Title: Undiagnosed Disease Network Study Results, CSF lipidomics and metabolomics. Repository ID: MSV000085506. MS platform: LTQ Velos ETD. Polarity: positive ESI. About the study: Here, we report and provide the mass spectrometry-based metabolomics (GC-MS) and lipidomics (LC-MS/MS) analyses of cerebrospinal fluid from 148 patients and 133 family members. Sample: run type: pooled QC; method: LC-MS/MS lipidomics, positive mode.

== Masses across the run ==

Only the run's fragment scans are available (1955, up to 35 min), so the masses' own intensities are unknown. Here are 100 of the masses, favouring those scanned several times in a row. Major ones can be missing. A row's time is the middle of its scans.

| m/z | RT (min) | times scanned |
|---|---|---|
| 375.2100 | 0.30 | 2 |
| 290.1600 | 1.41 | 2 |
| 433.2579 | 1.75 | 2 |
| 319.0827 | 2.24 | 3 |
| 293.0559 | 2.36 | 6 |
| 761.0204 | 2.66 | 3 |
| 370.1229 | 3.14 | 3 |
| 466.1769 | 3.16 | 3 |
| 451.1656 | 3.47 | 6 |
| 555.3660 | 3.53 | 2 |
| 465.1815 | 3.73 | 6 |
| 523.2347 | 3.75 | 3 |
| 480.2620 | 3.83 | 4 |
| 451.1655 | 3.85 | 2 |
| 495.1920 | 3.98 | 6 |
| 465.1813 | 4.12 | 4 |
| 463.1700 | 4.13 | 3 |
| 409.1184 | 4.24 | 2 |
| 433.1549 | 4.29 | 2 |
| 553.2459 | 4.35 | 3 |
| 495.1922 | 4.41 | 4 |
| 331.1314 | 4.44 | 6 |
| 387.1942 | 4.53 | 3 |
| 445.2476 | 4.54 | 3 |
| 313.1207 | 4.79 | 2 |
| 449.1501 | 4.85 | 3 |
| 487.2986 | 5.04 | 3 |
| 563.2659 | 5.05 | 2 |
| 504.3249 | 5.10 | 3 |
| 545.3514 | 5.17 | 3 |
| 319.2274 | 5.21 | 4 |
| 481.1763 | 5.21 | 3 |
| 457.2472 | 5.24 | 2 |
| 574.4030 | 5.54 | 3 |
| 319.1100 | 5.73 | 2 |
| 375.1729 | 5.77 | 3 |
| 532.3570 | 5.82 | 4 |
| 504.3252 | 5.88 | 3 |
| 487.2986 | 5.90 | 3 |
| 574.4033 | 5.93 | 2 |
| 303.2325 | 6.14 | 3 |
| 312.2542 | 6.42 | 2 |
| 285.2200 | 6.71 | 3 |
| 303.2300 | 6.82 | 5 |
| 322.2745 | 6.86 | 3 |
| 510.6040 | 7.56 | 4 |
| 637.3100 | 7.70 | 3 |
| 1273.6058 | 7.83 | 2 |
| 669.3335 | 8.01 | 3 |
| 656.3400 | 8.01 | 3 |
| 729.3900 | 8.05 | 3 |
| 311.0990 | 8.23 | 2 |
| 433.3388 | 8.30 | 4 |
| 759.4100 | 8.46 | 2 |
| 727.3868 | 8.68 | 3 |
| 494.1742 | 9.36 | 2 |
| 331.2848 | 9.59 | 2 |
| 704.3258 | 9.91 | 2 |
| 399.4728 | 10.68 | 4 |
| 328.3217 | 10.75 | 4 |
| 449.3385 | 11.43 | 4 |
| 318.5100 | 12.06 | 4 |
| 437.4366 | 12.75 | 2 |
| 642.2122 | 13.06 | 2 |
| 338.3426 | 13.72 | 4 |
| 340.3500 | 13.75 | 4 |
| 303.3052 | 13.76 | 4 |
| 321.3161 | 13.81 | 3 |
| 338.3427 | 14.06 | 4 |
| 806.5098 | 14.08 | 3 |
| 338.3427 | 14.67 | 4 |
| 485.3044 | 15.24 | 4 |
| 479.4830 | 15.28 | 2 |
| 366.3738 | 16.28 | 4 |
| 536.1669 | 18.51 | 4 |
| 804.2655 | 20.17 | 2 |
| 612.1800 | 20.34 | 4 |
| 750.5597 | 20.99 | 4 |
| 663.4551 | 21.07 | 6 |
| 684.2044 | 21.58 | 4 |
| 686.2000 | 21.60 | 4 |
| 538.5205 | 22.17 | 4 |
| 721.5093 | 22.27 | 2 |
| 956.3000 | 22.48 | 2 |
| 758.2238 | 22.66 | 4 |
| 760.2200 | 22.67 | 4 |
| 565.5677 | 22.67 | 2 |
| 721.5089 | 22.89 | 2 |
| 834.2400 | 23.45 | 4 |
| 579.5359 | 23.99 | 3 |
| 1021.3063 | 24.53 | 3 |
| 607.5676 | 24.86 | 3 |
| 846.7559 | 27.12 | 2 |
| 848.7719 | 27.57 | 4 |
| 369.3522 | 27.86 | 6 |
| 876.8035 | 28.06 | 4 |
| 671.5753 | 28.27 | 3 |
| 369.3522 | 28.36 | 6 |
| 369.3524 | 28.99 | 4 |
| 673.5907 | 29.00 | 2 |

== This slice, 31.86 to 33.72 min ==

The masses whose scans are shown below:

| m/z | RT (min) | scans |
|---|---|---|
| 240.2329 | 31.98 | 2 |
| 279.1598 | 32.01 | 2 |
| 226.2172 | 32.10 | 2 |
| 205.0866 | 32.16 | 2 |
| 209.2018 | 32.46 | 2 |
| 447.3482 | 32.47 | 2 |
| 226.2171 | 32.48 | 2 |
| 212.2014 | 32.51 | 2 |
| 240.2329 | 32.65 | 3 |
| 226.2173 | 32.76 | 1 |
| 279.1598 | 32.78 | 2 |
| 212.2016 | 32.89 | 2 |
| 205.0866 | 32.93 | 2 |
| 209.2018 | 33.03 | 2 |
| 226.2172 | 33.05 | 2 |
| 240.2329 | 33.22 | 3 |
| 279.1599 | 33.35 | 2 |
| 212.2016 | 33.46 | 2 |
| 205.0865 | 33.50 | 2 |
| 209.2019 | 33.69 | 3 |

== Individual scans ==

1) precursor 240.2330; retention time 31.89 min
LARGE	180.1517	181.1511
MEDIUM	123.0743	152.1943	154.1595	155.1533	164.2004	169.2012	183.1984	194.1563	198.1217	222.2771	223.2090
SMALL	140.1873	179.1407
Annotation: Tentative composition C15H30NO+. A better scan would help confirm this.

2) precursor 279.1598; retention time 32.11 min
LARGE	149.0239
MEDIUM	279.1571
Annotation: Ion C16H23O4+, likely [M+H]+ of C16H22O4; structure open. (p = 0.79). Likely class: Benzene and substituted derivatives.
Possible structures for C16H22O4 [M+H]+ (probability): Dibutyl phthalate, CCCCOC(=O)c1ccccc1C(=O)OCCCC (0.30); Diisobutyl phthalate, CC(C)COC(=O)c1ccccc1C(=O)OCC(C)C (0.07); Octyl hydrogen phthalate, CCCCCCCCOC(=O)c1ccccc1C(=O)O (0.06); none of these (0.57)
Peak formulas, by exact mass: 149.0239 C8H5O3+ (loss of C8H18O); 279.1571 C16H23O4+ (precursor)

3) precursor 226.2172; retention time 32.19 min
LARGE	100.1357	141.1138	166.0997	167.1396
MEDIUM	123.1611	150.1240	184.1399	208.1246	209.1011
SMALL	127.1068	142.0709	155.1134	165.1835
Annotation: Tentative composition C14H28NO+. A better scan would help confirm this.

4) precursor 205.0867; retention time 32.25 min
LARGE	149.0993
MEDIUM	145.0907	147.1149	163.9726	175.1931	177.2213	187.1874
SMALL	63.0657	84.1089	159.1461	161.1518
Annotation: Tentative composition C12H13O3+. A better scan would help confirm this. Much of the strong signal is not assigned to this ion.

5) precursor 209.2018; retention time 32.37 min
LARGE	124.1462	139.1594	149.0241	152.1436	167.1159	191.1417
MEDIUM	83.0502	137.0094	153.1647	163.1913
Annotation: Tentative composition C13H25N2+.

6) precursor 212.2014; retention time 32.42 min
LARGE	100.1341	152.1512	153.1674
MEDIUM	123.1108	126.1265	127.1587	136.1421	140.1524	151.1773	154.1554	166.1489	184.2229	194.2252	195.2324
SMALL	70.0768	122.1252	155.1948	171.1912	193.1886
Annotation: Tentative composition C13H26NO+. A better scan would help confirm this.

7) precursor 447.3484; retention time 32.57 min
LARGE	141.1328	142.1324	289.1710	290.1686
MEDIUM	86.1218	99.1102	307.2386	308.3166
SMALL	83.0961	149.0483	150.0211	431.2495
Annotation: Tentative composition C28H47O4+. A better scan would help confirm this. Much of the strong signal is not assigned to this ion.

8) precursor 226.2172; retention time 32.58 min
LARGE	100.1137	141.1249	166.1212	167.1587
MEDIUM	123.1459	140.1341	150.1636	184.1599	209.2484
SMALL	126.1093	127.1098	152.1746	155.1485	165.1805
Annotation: Tentative composition C14H28NO+. A better scan would help confirm this.

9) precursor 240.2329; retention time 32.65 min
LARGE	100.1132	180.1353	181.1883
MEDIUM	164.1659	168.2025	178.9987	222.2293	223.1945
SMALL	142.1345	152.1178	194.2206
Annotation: Tentative composition C15H30NO+. A better scan would help confirm this.

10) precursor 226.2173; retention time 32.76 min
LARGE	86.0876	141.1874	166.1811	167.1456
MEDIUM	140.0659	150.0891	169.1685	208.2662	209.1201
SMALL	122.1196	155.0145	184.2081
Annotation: Tentative composition C14H28NO+. A better scan would help confirm this.

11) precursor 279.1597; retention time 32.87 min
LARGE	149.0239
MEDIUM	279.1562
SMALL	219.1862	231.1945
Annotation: Ion C16H23O4+, likely [M+H]+ of C16H22O4; structure open. (p = 0.78).
Possible structures for C16H22O4 [M+H]+ (probability): Dibutyl phthalate, CCCCOC(=O)c1ccccc1C(=O)OCCCC (0.30); Octyl hydrogen phthalate, CCCCCCCCOC(=O)c1ccccc1C(=O)O (0.07); Diisobutyl phthalate, CC(C)COC(=O)c1ccccc1C(=O)OCC(C)C (0.07); none of these (0.56)
Peak formulas, by exact mass: 149.0239 C8H5O3+ (loss of C8H18O)

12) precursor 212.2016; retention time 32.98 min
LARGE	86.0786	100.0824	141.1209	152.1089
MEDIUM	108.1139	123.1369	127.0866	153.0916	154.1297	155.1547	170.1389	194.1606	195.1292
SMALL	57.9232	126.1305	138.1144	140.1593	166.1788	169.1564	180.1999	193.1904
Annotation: Tentative composition C13H26NO+. A better scan would help confirm this.

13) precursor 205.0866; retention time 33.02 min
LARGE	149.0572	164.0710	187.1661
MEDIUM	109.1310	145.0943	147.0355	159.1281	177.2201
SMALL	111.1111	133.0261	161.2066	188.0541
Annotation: Tentative composition C12H13O3+. A better scan would help confirm this. Much of the strong signal is not assigned to this ion.

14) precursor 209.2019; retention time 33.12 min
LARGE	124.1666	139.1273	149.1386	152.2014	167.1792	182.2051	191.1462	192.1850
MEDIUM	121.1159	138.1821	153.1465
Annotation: Tentative composition C13H25N2+. A better scan would help confirm this.

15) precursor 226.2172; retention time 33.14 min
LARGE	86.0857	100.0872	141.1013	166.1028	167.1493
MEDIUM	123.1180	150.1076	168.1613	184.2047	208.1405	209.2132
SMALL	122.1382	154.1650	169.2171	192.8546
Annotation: Tentative composition C14H28NO+. A better scan would help confirm this.

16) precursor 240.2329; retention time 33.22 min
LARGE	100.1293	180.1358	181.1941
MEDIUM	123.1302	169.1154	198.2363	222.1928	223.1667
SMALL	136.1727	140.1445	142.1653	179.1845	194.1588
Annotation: Tentative composition C15H30NO+. A better scan would help confirm this.

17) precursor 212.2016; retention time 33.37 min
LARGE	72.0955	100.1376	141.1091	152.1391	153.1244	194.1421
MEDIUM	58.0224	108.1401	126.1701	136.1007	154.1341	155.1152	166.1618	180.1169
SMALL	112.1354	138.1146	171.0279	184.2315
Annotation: Tentative composition C13H26NO+. A better scan would help confirm this.

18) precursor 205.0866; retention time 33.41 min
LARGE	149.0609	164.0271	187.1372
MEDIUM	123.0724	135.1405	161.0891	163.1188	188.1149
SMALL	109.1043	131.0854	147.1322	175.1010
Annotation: Tentative composition C12H13O3+. A better scan would help confirm this.

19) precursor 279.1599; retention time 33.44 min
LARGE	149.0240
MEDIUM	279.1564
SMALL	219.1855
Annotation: Ion C16H23O4+, likely [M+H]+ of C16H22O4; structure open. (p = 0.79).
Possible structures for C16H22O4 [M+H]+ (probability): Dibutyl phthalate, CCCCOC(=O)c1ccccc1C(=O)OCCCC (0.30); Octyl hydrogen phthalate, CCCCCCCCOC(=O)c1ccccc1C(=O)O (0.07); Diisobutyl phthalate, CC(C)COC(=O)c1ccccc1C(=O)OCC(C)C (0.07); none of these (0.56)
Peak formulas, by exact mass: 149.0240 C8H5O3+ (loss of C8H18O)

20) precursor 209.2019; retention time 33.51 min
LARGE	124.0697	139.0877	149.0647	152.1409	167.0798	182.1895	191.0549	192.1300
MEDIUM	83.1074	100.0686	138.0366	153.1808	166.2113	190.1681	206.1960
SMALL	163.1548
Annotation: Tentative composition C13H25N2+. A better scan would help confirm this.

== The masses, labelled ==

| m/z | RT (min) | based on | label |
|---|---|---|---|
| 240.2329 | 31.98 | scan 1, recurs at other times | tentatively C15H30NO+ (perhaps background, or a peak's tail) |
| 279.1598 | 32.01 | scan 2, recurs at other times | probably C16H22O4 [M+H]+ (perhaps background, or a peak's tail) |
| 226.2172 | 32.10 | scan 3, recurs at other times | tentatively C14H28NO+ (perhaps background, or a peak's tail) |
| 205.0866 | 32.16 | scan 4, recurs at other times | tentatively C12H13O3+ (the spectrum may be mixed) (perhaps background, or a peak's tail) |
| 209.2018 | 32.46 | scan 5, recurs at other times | tentatively C13H25N2+ (perhaps background, or a peak's tail) |
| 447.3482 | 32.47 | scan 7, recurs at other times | tentatively C28H47O4+ (the spectrum may be mixed) (perhaps background, or a peak's tail) |
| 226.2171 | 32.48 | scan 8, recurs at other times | tentatively C14H28NO+ (perhaps background, or a peak's tail) |
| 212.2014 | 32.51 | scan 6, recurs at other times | tentatively C13H26NO+ (perhaps background, or a peak's tail) |
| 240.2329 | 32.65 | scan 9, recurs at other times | tentatively C15H30NO+ (perhaps background, or a peak's tail) |
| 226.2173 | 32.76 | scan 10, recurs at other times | tentatively C14H28NO+ (perhaps background, or a peak's tail) |
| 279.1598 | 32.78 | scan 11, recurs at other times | probably C16H22O4 [M+H]+ (perhaps background, or a peak's tail) |
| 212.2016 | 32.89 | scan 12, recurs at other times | tentatively C13H26NO+ (perhaps background, or a peak's tail) |
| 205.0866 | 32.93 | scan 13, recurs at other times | tentatively C12H13O3+ (the spectrum may be mixed) (perhaps background, or a peak's tail) |
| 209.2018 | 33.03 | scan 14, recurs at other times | tentatively C13H25N2+ (perhaps background, or a peak's tail) |
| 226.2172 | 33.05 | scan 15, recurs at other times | tentatively C14H28NO+ (perhaps background, or a peak's tail) |
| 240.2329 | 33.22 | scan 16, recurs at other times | tentatively C15H30NO+ (perhaps background, or a peak's tail) |
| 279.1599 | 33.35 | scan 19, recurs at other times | probably C16H22O4 [M+H]+ (perhaps background, or a peak's tail) |
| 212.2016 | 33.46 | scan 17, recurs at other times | tentatively C13H26NO+ (perhaps background, or a peak's tail) |
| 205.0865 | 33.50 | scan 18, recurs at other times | tentatively C12H13O3+ (perhaps background, or a peak's tail) |
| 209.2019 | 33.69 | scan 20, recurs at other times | tentatively C13H25N2+ (perhaps background, or a peak's tail) |